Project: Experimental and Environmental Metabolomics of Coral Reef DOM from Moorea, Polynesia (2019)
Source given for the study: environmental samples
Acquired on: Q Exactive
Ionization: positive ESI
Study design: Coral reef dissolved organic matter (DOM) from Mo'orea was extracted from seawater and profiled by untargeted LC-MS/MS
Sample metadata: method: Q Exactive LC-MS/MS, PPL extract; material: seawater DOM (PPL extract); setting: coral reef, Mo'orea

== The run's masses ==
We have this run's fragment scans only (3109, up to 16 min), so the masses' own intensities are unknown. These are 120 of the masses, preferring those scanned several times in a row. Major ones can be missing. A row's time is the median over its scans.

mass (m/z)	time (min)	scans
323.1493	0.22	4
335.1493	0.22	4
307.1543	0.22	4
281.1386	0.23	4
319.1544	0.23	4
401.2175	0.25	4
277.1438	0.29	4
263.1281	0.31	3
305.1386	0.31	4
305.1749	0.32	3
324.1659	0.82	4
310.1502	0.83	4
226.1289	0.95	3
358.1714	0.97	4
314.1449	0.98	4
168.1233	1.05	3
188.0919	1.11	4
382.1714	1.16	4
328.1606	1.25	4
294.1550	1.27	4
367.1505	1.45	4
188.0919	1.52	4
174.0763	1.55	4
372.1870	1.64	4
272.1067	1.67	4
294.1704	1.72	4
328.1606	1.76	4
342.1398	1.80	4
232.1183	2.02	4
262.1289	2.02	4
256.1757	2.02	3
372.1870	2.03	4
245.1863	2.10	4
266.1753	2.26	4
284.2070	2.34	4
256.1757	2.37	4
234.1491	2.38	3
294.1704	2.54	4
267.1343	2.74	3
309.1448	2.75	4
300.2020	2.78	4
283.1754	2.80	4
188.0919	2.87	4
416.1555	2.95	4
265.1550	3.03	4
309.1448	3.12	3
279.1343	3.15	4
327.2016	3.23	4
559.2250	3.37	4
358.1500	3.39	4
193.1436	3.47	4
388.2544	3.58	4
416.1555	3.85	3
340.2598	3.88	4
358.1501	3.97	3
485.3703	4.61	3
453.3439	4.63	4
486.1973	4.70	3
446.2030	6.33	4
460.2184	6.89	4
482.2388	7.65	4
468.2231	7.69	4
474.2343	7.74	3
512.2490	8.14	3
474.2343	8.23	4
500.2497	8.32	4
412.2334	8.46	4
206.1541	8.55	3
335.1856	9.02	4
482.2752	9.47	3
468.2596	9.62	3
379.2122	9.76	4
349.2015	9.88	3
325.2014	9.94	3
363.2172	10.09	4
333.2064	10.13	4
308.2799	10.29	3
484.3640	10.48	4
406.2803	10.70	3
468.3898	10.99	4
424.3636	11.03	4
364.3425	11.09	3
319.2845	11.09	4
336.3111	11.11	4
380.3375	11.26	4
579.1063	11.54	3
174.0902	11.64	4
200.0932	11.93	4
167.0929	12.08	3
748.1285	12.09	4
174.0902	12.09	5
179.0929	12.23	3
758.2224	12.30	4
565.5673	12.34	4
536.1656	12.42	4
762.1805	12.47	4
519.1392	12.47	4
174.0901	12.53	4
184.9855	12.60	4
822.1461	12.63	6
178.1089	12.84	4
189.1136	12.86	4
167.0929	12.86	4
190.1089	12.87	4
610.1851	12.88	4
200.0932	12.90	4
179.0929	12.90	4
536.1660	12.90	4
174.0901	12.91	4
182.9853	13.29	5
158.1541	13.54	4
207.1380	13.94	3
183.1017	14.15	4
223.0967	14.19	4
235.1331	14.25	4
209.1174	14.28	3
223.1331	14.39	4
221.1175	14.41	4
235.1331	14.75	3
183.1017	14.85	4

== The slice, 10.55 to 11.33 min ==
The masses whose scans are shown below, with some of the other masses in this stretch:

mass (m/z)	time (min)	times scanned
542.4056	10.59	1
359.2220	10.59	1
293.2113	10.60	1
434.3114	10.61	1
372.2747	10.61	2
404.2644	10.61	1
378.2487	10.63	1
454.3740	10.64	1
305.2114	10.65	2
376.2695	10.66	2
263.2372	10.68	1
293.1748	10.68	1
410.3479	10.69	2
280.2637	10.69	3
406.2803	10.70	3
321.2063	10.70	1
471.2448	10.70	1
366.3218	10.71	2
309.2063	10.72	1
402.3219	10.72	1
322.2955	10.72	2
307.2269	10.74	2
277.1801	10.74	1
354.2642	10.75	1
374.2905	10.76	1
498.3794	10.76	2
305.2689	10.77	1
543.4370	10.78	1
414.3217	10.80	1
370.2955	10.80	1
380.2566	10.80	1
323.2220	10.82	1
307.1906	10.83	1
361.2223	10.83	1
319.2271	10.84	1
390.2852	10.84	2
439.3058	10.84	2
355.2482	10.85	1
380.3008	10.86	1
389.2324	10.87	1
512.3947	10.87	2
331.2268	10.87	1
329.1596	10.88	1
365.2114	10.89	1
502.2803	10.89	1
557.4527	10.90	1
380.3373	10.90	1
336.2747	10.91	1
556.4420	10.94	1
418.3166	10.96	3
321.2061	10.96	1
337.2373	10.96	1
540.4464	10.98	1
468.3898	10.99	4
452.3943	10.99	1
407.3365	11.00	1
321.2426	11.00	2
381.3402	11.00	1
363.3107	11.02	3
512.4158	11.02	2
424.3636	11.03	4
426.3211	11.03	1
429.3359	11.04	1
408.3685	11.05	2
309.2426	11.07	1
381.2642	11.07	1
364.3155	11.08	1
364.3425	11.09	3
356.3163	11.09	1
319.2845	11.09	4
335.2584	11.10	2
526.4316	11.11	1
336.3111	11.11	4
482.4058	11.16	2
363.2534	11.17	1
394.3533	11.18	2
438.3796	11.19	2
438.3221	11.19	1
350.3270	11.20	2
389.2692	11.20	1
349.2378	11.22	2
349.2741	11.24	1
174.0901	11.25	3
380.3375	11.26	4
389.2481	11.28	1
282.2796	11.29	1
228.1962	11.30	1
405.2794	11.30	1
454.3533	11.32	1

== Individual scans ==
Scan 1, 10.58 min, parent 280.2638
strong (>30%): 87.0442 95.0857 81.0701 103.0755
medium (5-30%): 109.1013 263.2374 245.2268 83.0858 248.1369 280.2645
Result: Composition C18H34NO+; not identified further.
Peaks:
m/z 280.2645 precursor
m/z 263.2374 C18H31O+ loss of NH3
m/z 245.2268 C18H29+ loss of H2O + NH3
m/z 109.1013 C8H13+ loss of C10H21NO
m/z 95.0857 C7H11+ loss of C11H23NO
m/z 83.0858 C6H11+ loss of C12H23NO
m/z 81.0701 C6H9+ loss of C12H25NO

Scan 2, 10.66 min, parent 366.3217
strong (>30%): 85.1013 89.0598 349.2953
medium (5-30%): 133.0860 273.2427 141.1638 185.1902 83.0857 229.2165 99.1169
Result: Likely formula C19H40O5 ([M+NH4]+, ion C19H44NO5+).
Peaks:
m/z 349.2953 C19H41O5+ loss of NH3
m/z 273.2427 C16H33O3+
m/z 185.1902 C12H25O+
m/z 141.1638 C10H21+
m/z 99.1169 C7H15+
m/z 85.1013 C6H13+
m/z 83.0857 C6H11+

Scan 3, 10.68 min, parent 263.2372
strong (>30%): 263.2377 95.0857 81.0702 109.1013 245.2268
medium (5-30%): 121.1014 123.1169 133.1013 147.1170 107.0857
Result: Composition C18H31O+; not identified further.
Peaks:
m/z 263.2377 precursor
m/z 245.2268 C18H29+ loss of H2O
m/z 147.1170 C11H15+ loss of C7H16O
m/z 133.1013 C10H13+ loss of C8H18O
m/z 123.1169 C9H15+ loss of C9H16O
m/z 121.1014 C9H13+ loss of C9H18O
m/z 109.1013 C8H13+ loss of C10H18O
m/z 107.0857 C8H11+ loss of C10H20O
m/z 95.0857 C7H11+ loss of C11H20O
m/z 81.0702 C6H9+ loss of C12H22O

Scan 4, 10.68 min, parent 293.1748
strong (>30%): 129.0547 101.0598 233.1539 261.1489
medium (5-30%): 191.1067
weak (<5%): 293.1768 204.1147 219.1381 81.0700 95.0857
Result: Likely formula C17H24O4 ([M+H]+, ion C17H25O4+).
Peaks:
m/z 293.1768 precursor
m/z 261.1489 C16H21O3+ loss of CH4O
m/z 233.1539 C15H21O2+ loss of C2H4O2
m/z 191.1067 C12H15O2+ loss of C5H10O2
m/z 129.0547 C6H9O3+ loss of C11H16O
m/z 101.0598 C5H9O2+ loss of C12H16O2
Possible structures for C17H24O4 [M+H]+ (probability):
COC(=O)CCCC(=O)c1cc(C(C)C)c(OC)cc1C 11%
methyl 5-(4-ethoxy-2,3,6-trimethylphenyl)-5-oxopentanoate, CCOc1cc(C)c(C(=O)CCCC(=O)OC)c(C)c1C 6%
not listed 83%

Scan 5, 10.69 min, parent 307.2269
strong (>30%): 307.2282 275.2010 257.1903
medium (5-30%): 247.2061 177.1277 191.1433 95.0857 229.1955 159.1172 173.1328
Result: Likely formula C19H30O3 ([M+H]+, ion C19H31O3+).
Peaks:
m/z 307.2282 precursor
m/z 275.2010 C18H27O2+ loss of CH4O
m/z 257.1903 C18H25O+
m/z 247.2061 C17H27O+ loss of C2H4O2
m/z 229.1955 C17H25+ loss of C2H6O3
m/z 191.1433 C13H19O+ loss of C6H12O2
m/z 177.1277 C12H17O+ loss of C7H14O2
m/z 173.1328 C13H17+ loss of C6H14O3
m/z 159.1172 C12H15+ loss of C7H16O3
m/z 95.0857 C7H11+

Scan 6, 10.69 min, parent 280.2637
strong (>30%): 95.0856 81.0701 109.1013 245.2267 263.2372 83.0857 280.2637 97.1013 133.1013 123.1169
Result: Composition C18H34NO+; not identified further.
Peaks:
m/z 280.2637 precursor
m/z 263.2372 C18H31O+ loss of NH3
m/z 245.2267 C18H29+ loss of H2O + NH3
m/z 133.1013 C10H13+
m/z 123.1169 C9H15+ loss of C9H19NO
m/z 109.1013 C8H13+ loss of C10H21NO
m/z 97.1013 C7H13+ loss of C11H21NO
m/z 95.0856 C7H11+ loss of C11H23NO
m/z 83.0857 C6H11+ loss of C12H23NO
m/z 81.0701 C6H9+ loss of C12H25NO

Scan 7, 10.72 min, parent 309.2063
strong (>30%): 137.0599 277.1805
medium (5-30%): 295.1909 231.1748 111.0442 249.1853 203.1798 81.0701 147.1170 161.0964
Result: Composition C18H29O4+; not identified further.
Peaks:
m/z 295.1909 C17H27O4+ loss of CH2
m/z 277.1805 C17H25O3+ loss of CH4O
m/z 249.1853 C16H25O2+ loss of C2H4O2
m/z 231.1748 C16H23O+ loss of C2H6O3
m/z 203.1798 C15H23+ loss of C3H6O4
m/z 161.0964 C11H13O+ loss of C7H16O3
m/z 147.1170 C11H15+ loss of C7H14O4
m/z 137.0599 C8H9O2+ loss of C10H20O2
m/z 111.0442 C6H7O2+ loss of C12H22O2
m/z 81.0701 C6H9+

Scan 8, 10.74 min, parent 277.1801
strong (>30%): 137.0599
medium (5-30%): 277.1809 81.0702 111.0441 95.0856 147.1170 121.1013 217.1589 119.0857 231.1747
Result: Composition C17H25O3+; not identified further.
Peaks:
m/z 277.1809 precursor
m/z 231.1747 C16H23O+ loss of CH2O2
m/z 217.1589 C15H21O+ loss of C2H4O2
m/z 147.1170 C11H15+ loss of C6H10O3
m/z 137.0599 C8H9O2+ loss of C9H16O
m/z 121.1013 C9H13+ loss of C8H12O3
m/z 119.0857 C9H11+ loss of C8H14O3
m/z 111.0441 C6H7O2+ loss of C11H18O
m/z 95.0856 C7H11+ loss of C10H14O3
m/z 81.0702 C6H9+ loss of C11H16O3

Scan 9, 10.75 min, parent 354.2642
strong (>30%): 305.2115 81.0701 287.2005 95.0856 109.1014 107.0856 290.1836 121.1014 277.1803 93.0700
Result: Likely formula C20H32O4 ([M+NH4]+, ion C20H36NO4+).
Peaks:
m/z 305.2115 C19H29O3+
m/z 287.2005 C19H27O2+
m/z 277.1803 C17H25O3+
m/z 121.1014 C9H13+
m/z 109.1014 C8H13+
m/z 107.0856 C8H11+
m/z 95.0856 C7H11+
m/z 93.0700 C7H9+
m/z 81.0701 C6H9+

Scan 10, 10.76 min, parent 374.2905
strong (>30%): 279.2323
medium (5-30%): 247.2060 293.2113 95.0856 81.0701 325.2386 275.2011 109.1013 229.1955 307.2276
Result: Composition C20H40NO5+; not identified further.
Peaks:
m/z 325.2386 C19H33O4+
m/z 307.2276 C19H31O3+
m/z 293.2113 C18H29O3+
m/z 279.2323 C18H31O2+
m/z 275.2011 C18H27O2+
m/z 247.2060 C17H27O+
m/z 229.1955 C17H25+
m/z 109.1013 C8H13+
m/z 95.0856 C7H11+
m/z 81.0701 C6H9+

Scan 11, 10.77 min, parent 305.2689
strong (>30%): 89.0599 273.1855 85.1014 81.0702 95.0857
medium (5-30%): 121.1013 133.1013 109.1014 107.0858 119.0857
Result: [M+H]+ of C17H36O4; a weak lead is 2-[2-(2-undecoxyethoxy)ethoxy]ethanol, CCCCCCCCCCCOCCOCCOCCO or something close to it.
Peaks:
m/z 133.1013 C10H13+
m/z 121.1013 C9H13+
m/z 119.0857 C9H11+
m/z 109.1014 C8H13+
m/z 107.0858 C8H11+
m/z 95.0857 C7H11+
m/z 85.1014 C6H13+
m/z 81.0702 C6H9+
Possible structures for C17H36O4 [M+H]+ (probability):
2-[2-(2-undecoxyethoxy)ethoxy]ethanol, CCCCCCCCCCCOCCOCCOCCO 27%
not listed 73%

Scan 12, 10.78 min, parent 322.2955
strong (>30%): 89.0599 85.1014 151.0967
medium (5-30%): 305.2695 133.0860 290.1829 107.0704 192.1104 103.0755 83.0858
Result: Appears at about the same time as scan 11, and together they fit one molecule, C17H36O4, as [M+H]+ there and [M+NH4]+ here. That would make the ion C17H40NO4+.
Peaks:
m/z 305.2695 C17H37O4+ loss of NH3
m/z 151.0967 C6H15O4+ loss of C11H25N
m/z 107.0704 C4H11O3+
m/z 103.0755 C5H11O2+
m/z 85.1014 C6H13+
m/z 83.0858 C6H11+
Possible structures for C17H36O4 [M+NH4]+ (probability):
2-[2-(2-undecoxyethoxy)ethoxy]ethanol, CCCCCCCCCCCOCCOCCOCCO 20%
not listed 80%

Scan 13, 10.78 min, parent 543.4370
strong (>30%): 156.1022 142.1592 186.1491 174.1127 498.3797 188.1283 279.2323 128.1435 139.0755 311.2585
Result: Composition C30H59N2O6+; not identified further.
Peaks:
m/z 498.3797 C28H52NO6+ loss of C2H7N
m/z 311.2585 C19H35O3+
m/z 279.2323 C18H31O2+
m/z 188.1283 C9H18NO3+
m/z 186.1491 C10H20NO2+
m/z 174.1127 C8H16NO3+
m/z 156.1022 C8H14NO2+
m/z 142.1592 C9H20N+
m/z 139.0755 C8H11O2+
m/z 128.1435 C8H18N+

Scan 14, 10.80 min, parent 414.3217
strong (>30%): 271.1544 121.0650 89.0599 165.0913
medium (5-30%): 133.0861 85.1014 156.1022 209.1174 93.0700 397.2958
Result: Composition C23H44NO5+; not identified further.
Peaks:
m/z 397.2958 C23H41O5+ loss of NH3
m/z 271.1544 C14H23O5+ loss of C9H21N
m/z 209.1174 C12H17O3+
m/z 165.0913 C10H13O2+
m/z 156.1022 C8H14NO2+
m/z 121.0650 C8H9O+
m/z 93.0700 C7H9+
m/z 85.1014 C6H13+

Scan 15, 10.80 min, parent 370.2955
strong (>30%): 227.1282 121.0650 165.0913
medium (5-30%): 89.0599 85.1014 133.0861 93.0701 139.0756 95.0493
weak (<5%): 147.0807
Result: Likely formula C21H36O4 ([M+NH4]+, ion C21H40NO4+). Likely class: Phenol ethers.
Peaks:
m/z 227.1282 C12H19O4+ loss of C9H21N
m/z 165.0913 C10H13O2+
m/z 147.0807 C10H11O+
m/z 139.0756 C8H11O2+
m/z 121.0650 C8H9O+
m/z 95.0493 C6H7O+
m/z 93.0701 C7H9+
m/z 85.1014 C6H13+
Possible structures for C21H36O4 [M+NH4]+ (probability):
CCCCCCC(C)(C)c1ccc(OCCOCCOCCO)cc1 29%
not listed 71%

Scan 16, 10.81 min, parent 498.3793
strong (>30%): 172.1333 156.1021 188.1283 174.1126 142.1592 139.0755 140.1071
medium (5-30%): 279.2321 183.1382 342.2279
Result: Composition C28H52NO6+; not identified further.
Peaks:
m/z 342.2279 C18H32NO5+ loss of C10H20O
m/z 279.2321 C18H31O2+
m/z 188.1283 C9H18NO3+
m/z 183.1382 C11H19O2+
m/z 174.1126 C8H16NO3+
m/z 172.1333 C9H18NO2+
m/z 156.1021 C8H14NO2+
m/z 142.1592 C9H20N+
m/z 140.1071 C8H14NO+
m/z 139.0755 C8H11O2+

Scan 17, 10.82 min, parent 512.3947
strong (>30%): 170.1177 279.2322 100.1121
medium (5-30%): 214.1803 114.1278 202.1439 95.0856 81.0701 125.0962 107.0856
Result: Composition C29H54NO6+; not identified further.
Peaks:
m/z 279.2322 C18H31O2+
m/z 214.1803 C12H24NO2+
m/z 202.1439 C10H20NO3+
m/z 170.1177 C9H16NO2+
m/z 125.0962 C8H13O+
m/z 114.1278 C7H16N+
m/z 107.0856 C8H11+
m/z 100.1121 C6H14N+
m/z 95.0856 C7H11+
m/z 81.0701 C6H9+

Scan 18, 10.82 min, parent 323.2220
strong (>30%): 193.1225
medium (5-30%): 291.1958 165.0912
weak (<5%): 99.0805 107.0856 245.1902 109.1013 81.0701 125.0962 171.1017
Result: Composition C19H31O4+; not identified further.
Peaks:
m/z 291.1958 C18H27O3+ loss of CH4O
m/z 193.1225 C12H17O2+ loss of C7H14O2
m/z 165.0912 C10H13O2+ loss of C9H18O2
m/z 107.0856 C8H11+
m/z 99.0805 C6H11O+

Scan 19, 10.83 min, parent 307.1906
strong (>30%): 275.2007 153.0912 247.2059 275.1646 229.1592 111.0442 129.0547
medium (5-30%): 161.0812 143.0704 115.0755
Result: Composition C18H27O4+; not identified further.
Peaks:
m/z 275.1646 C17H23O3+ loss of CH4O
m/z 229.1592 C16H21O+ loss of C2H6O3
m/z 161.0812 C7H13O4+ loss of C11H14
m/z 153.0912 C9H13O2+ loss of C9H14O2
m/z 143.0704 C7H11O3+ loss of C11H16O
m/z 129.0547 C6H9O3+ loss of C12H18O
m/z 115.0755 C6H11O2+ loss of C12H16O2
m/z 111.0442 C6H7O2+ loss of C12H20O2

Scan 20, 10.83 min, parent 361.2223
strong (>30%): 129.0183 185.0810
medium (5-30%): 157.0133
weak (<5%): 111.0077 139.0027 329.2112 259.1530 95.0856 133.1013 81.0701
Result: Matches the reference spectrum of Tributyl citrate. Formula C18H32O7, ion [M+H]+, structure CCCCOC(=O)CC(O)(CC(=O)OCCCC)C(=O)OCCCC.
Peaks:
m/z 185.0810 C9H13O4+ loss of C9H20O3
m/z 157.0133 C6H5O5+
m/z 129.0183 C5H5O4+
m/z 111.0077 C5H3O3+

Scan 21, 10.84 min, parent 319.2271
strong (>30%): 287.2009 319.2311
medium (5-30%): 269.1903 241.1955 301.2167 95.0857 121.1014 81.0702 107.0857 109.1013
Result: Likely formula C20H30O3 ([M+H]+, ion C20H31O3+).
Peaks:
m/z 301.2167 C20H29O2+ loss of H2O
m/z 287.2009 C19H27O2+ loss of CH4O
m/z 269.1903 C19H25O+
m/z 241.1955 C18H25+ loss of C2H6O3
m/z 121.1014 C9H13+ loss of C11H18O3
m/z 109.1013 C8H13+
m/z 107.0857 C8H11+
m/z 95.0857 C7H11+
m/z 81.0702 C6H9+

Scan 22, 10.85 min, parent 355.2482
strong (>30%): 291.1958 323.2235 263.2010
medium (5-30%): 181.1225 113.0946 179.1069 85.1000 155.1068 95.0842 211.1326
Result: Likely formula C20H34O5 ([M+H]+, ion C20H35O5+).
Peaks:
m/z 291.1958 C18H27O3+
m/z 263.2010 C17H27O2+ loss of C3H8O3
m/z 211.1326 C12H19O3+ loss of C8H16O2
m/z 181.1225 C11H17O2+ loss of C9H18O3
m/z 179.1069 C11H15O2+ loss of C9H20O3
m/z 155.1068 C9H15O2+

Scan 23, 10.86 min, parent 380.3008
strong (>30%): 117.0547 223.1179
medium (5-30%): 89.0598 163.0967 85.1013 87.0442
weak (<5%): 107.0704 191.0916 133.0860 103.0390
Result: Likely formula C19H38O6 ([M+NH4]+, ion C19H42NO6+).
Peaks:
m/z 223.1179 C9H19O6+ loss of C10H23N
m/z 163.0967 C7H15O4+
m/z 117.0547 C5H9O3+
m/z 89.0598 C4H9O2+
m/z 87.0442 C4H7O2+
m/z 85.1013 C6H13+
Possible structures for C19H38O6 [M+NH4]+ (probability):
methyl 2-[2-[2-(2-decoxyethoxy)ethoxy]ethoxy]acetate, CCCCCCCCCCOCCOCCOCCOCC(=O)OC 46%
not listed 54%

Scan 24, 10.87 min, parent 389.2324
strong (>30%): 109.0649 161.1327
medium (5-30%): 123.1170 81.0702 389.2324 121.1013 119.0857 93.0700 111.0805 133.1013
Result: Composition C23H33O5+; not identified further.
Peaks:
m/z 389.2324 precursor
m/z 161.1327 C12H17+
m/z 133.1013 C10H13+
m/z 123.1170 C9H15+
m/z 121.1013 C9H13+
m/z 119.0857 C9H11+
m/z 111.0805 C7H11O+
m/z 109.0649 C7H9O+
m/z 93.0700 C7H9+
m/z 81.0702 C6H9+

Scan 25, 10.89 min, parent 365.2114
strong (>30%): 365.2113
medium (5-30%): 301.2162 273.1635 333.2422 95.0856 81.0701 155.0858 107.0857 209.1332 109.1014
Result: Tentative composition C24H29O3+.
Peaks:
m/z 365.2113 precursor
m/z 273.1635 C21H21+ loss of C3H8O3
m/z 209.1332 C16H17+ loss of C8H12O3
m/z 155.0858 C12H11+
m/z 109.1014 C8H13+
m/z 107.0857 C8H11+
m/z 95.0856 C7H11+
m/z 81.0701 C6H9+

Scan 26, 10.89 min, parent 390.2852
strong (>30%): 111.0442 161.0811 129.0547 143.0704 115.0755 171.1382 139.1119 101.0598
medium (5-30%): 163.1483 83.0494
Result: Likely formula C20H36O6 ([M+NH4]+, ion C20H40NO6+).
Peaks:
m/z 171.1382 C10H19O2+
m/z 163.1483 C12H19+
m/z 161.0811 C7H13O4+
m/z 143.0704 C7H11O3+
m/z 139.1119 C9H15O+
m/z 129.0547 C6H9O3+
m/z 115.0755 C6H11O2+
m/z 111.0442 C6H7O2+
m/z 101.0598 C5H9O2+
m/z 83.0494 C5H7O+

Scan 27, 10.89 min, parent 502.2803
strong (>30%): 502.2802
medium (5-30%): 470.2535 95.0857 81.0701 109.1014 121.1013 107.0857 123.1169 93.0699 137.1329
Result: Likely formula C28H39NO7 ([M+H]+, ion C28H40NO7+).
Peaks:
m/z 502.2802 precursor
m/z 470.2535 C27H36NO6+ loss of CH4O
m/z 137.1329 C10H17+
m/z 123.1169 C9H15+
m/z 121.1013 C9H13+
m/z 109.1014 C8H13+
m/z 107.0857 C8H11+
m/z 95.0857 C7H11+
m/z 93.0699 C7H9+
m/z 81.0701 C6H9+

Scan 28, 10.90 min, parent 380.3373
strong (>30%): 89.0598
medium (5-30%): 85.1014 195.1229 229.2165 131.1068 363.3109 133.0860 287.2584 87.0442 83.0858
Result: [M+NH4]+ of C20H42O5: 3,6,9,12-Tetraoxatetracosan-1-ol, CCCCCCCCCCCCOCCOCCOCCOCCO, or an isomer much like it. Likely class: Organooxygen compounds.
Peaks:
m/z 363.3109 C20H43O5+ loss of NH3
m/z 287.2584 C17H35O3+
m/z 195.1229 C8H19O5+ loss of C12H27N
m/z 131.1068 C7H15O2+
m/z 87.0442 C4H7O2+
m/z 85.1014 C6H13+
m/z 83.0858 C6H11+
Possible structures for C20H42O5 [M+NH4]+ (probability):
3,6,9,12-Tetraoxatetracosan-1-ol, CCCCCCCCCCCCOCCOCCOCCOCCO 33%
CCCCCCCCCCOCCOCCOCC(C)OCC(C)O (in silico) 7%
not listed 60%

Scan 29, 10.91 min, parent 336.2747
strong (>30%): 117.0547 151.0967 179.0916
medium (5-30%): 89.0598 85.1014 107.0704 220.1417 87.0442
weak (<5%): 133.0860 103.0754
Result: Likely formula C17H34O5 ([M+NH4]+, ion C17H38NO5+).
Peaks:
m/z 179.0916 C7H15O5+ loss of C10H23N
m/z 151.0967 C6H15O4+ loss of C11H23NO
m/z 117.0547 C5H9O3+
m/z 107.0704 C4H11O3+
m/z 103.0754 C5H11O2+
m/z 87.0442 C4H7O2+
m/z 85.1014 C6H13+
Possible structures for C17H34O5 [M+NH4]+ (probability):
methyl 2-[2-(2-decoxyethoxy)ethoxy]acetate, CCCCCCCCCCOCCOCCOCC(=O)OC 22%
not listed 78%

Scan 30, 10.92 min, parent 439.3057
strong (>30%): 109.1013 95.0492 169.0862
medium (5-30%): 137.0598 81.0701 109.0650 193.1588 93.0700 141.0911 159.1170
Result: Composition C25H43O6+; not identified further.
Peaks:
m/z 193.1588 C13H21O+
m/z 169.0862 C9H13O3+
m/z 159.1170 C12H15+
m/z 141.0911 C8H13O2+
m/z 137.0598 C8H9O2+
m/z 109.1013 C8H13+
m/z 109.0650 C7H9O+
m/z 95.0492 C6H7O+
m/z 93.0700 C7H9+
m/z 81.0701 C6H9+

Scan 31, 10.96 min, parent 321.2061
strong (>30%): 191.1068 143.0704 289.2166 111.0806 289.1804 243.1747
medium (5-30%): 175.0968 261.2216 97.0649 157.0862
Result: Likely formula C19H28O4 ([M+H]+, ion C19H29O4+).
Peaks:
m/z 289.1804 C18H25O3+ loss of CH4O
m/z 243.1747 C17H23O+ loss of C2H6O3
m/z 191.1068 C12H15O2+ loss of C7H14O2
m/z 175.0968 C8H15O4+ loss of C11H14
m/z 157.0862 C8H13O3+ loss of C11H16O
m/z 143.0704 C7H11O3+ loss of C12H18O
m/z 111.0806 C7H11O+
m/z 97.0649 C6H9O+

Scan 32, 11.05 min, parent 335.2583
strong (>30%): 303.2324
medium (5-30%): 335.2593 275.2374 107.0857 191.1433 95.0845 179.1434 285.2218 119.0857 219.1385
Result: Likely formula C21H34O3 ([M+H]+, ion C21H35O3+).
Peaks:
m/z 335.2593 precursor
m/z 303.2324 C20H31O2+ loss of CH4O
m/z 285.2218 C20H29O+
m/z 275.2374 C19H31O+ loss of C2H4O2
m/z 219.1385 C14H19O2+ loss of C7H16O
m/z 191.1433 C13H19O+ loss of C8H16O2
m/z 179.1434 C12H19O+ loss of C9H16O2
m/z 119.0857 C9H11+
m/z 107.0857 C8H11+

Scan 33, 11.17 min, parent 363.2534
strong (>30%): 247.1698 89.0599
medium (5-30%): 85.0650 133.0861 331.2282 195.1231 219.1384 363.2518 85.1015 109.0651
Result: Likely formula C22H34O4 ([M+H]+, ion C22H35O4+).
Peaks:
m/z 363.2518 precursor
m/z 331.2282 C21H31O3+ loss of CH4O
m/z 247.1698 C16H23O2+ loss of C6H12O2
m/z 219.1384 C14H19O2+ loss of C8H16O2
m/z 109.0651 C7H9O+
m/z 85.1015 C6H13+
m/z 85.0650 C5H9O+

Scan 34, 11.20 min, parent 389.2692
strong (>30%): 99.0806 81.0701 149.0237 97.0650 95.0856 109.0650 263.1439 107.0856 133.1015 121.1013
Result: Likely formula C24H36O4 ([M+H]+, ion C24H37O4+).
Peaks:
m/z 149.0237 C8H5O3+
m/z 133.1015 C10H13+
m/z 121.1013 C9H13+
m/z 109.0650 C7H9O+
m/z 107.0856 C8H11+
m/z 99.0806 C6H11O+
m/z 97.0650 C6H9O+
m/z 95.0856 C7H11+
m/z 81.0701 C6H9+

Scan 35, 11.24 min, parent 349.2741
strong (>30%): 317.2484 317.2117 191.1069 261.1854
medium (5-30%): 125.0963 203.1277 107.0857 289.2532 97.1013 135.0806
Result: Composition C22H37O3+; not identified further.
Peaks:
m/z 317.2484 C21H33O2+ loss of CH4O
m/z 289.2532 C20H33O+ loss of C2H4O2
m/z 261.1854 C17H25O2+ loss of C5H12O
m/z 191.1069 C12H15O2+ loss of C10H22O
m/z 135.0806 C9H11O+
m/z 125.0963 C8H13O+
m/z 107.0857 C8H11+
m/z 97.1013 C7H13+

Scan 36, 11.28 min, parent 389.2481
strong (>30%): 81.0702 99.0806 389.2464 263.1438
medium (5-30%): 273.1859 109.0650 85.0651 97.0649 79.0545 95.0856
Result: The ion is best explained as C27H33O2+.
Peaks:
m/z 389.2464 precursor
m/z 273.1859 C18H25O2+ loss of C9H8
m/z 263.1438 C19H19O+ loss of C8H14O
m/z 109.0650 C7H9O+
m/z 99.0806 C6H11O+
m/z 97.0649 C6H9O+
m/z 95.0856 C7H11+
m/z 85.0651 C5H9O+
m/z 81.0702 C6H9+
m/z 79.0545 C6H7+

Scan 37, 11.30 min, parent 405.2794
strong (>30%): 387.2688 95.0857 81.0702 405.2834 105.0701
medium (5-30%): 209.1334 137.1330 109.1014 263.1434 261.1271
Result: Composition C28H37O2+; not identified further.
Peaks:
m/z 405.2834 precursor
m/z 387.2688 C28H35O+ loss of H2O
m/z 263.1434 C19H19O+ loss of C9H18O
m/z 261.1271 C19H17O+ loss of C9H20O
m/z 209.1334 C16H17+ loss of C12H20O2
m/z 137.1330 C10H17+
m/z 109.1014 C8H13+
m/z 105.0701 C8H9+
m/z 95.0857 C7H11+
m/z 81.0702 C6H9+

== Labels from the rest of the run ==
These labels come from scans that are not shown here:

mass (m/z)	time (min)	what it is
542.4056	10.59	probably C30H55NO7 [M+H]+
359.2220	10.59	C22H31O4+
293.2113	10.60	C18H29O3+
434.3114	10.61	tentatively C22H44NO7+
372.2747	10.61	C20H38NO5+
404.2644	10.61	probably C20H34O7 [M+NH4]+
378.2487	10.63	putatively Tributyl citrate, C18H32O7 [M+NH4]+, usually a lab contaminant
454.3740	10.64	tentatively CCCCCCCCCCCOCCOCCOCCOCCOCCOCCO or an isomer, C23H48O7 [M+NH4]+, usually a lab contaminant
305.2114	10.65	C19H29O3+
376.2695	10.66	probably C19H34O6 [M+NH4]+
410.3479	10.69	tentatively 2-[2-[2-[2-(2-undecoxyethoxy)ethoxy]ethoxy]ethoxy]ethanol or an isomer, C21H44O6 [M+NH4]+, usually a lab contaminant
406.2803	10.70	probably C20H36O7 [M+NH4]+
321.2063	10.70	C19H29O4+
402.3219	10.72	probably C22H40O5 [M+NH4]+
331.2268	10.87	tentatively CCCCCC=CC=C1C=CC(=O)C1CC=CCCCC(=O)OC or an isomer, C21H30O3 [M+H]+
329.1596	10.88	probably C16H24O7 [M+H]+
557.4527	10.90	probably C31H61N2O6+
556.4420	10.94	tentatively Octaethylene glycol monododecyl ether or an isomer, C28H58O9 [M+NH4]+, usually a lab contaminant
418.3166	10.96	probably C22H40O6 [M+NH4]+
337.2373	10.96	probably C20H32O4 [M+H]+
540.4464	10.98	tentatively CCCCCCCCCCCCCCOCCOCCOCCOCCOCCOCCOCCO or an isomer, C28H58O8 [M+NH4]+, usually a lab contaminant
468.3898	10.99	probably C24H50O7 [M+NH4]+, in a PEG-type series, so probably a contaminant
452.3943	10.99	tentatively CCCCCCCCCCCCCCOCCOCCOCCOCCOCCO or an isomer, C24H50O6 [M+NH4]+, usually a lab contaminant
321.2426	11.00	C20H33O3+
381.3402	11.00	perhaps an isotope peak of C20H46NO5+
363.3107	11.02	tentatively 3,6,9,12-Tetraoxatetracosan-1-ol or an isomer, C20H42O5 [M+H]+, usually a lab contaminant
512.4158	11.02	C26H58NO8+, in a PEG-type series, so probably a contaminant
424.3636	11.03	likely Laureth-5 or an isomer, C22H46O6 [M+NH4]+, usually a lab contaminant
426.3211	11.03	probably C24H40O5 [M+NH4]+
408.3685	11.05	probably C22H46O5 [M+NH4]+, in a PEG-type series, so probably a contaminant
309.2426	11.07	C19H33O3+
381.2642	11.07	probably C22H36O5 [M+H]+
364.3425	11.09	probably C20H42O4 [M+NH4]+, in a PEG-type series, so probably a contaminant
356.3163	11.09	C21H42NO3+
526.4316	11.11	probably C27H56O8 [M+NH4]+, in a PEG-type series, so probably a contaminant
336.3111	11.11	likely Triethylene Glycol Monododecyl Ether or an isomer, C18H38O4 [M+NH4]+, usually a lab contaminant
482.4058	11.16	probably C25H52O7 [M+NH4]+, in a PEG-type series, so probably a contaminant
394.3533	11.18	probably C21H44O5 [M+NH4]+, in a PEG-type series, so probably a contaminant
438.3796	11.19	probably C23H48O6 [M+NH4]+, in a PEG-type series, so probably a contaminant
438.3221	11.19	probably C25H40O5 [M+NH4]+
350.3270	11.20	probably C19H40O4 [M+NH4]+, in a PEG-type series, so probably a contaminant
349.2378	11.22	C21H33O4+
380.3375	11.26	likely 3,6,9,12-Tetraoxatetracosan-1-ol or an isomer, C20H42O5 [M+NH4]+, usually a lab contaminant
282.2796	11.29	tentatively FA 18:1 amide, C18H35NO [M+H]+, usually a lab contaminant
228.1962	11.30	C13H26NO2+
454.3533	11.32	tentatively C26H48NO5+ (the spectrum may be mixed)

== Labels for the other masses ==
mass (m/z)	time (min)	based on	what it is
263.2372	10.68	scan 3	C18H31O+
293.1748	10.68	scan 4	probably C17H24O4 [M+H]+
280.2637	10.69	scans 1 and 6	C18H34NO+
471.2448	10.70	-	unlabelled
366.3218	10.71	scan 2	probably C19H40O5 [M+NH4]+, in a PEG-type series, so probably a contaminant
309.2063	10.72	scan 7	C18H29O4+
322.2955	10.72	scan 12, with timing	probably [M+NH4]+ of the molecule that gives 305.2689 (tentatively 2-[2-(2-undecoxyethoxy)ethoxy]ethanol or an isomer), usually a lab contaminant
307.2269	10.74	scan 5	probably C19H30O3 [M+H]+
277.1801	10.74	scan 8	C17H25O3+
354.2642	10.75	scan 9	probably C20H32O4 [M+NH4]+
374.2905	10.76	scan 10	C20H40NO5+
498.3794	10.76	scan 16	C28H52NO6+
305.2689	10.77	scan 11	tentatively 2-[2-(2-undecoxyethoxy)ethoxy]ethanol or an isomer, C17H36O4 [M+H]+, usually a lab contaminant
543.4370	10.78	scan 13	C30H59N2O6+
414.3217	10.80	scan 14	C23H44NO5+
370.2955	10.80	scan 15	probably C21H36O4 [M+NH4]+
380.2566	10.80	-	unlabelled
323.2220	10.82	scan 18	C19H31O4+
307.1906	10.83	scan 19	C18H27O4+
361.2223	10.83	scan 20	putatively Tributyl citrate, C18H32O7 [M+H]+, usually a lab contaminant
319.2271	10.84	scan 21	probably C20H30O3 [M+H]+
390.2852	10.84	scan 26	probably C20H36O6 [M+NH4]+
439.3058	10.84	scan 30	C25H43O6+
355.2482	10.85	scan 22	probably C20H34O5 [M+H]+
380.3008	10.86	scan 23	probably C19H38O6 [M+NH4]+
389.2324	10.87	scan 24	C23H33O5+
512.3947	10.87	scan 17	C29H54NO6+
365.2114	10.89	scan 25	tentatively C24H29O3+
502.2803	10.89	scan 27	probably C28H39NO7 [M+H]+
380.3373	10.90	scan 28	3,6,9,12-Tetraoxatetracosan-1-ol or an isomer, C20H42O5 [M+NH4]+, usually a lab contaminant
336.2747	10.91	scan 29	probably C17H34O5 [M+NH4]+
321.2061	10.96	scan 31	probably C19H28O4 [M+H]+
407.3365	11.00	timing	probably [M+H]+ of the molecule that gives 424.3636 (likely Laureth-5 or an isomer), usually a lab contaminant
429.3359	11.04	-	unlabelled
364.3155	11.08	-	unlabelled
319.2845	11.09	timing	probably [M+H]+ of the molecule that gives 336.3111 (likely Triethylene Glycol Monododecyl Ether or an isomer), usually a lab contaminant
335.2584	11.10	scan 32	probably C21H34O3 [M+H]+
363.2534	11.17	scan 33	probably C22H34O4 [M+H]+
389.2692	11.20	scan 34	probably C24H36O4 [M+H]+
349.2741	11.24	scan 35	C22H37O3+
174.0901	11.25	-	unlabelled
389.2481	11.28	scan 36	C27H33O2+
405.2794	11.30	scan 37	C28H37O2+

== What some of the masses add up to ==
- At 10.77 min, 2 masses probably come from one molecule, tentatively 2-[2-(2-undecoxyethoxy)ethoxy]ethanol or an isomer (C17H36O4), usually a lab contaminant: 305.2689 [M+H]+ and 322.2955 [M+NH4]+.
- At 11.03 min, 2 masses probably come from one molecule, likely Laureth-5 or an isomer (C22H46O6), usually a lab contaminant: 424.3636 [M+NH4]+ and 407.3365 [M+H]+.
- At 11.11 min, 2 masses probably come from one molecule, likely Triethylene Glycol Monododecyl Ether or an isomer (C18H38O4), usually a lab contaminant: 336.3111 [M+NH4]+ and 319.2845 [M+H]+.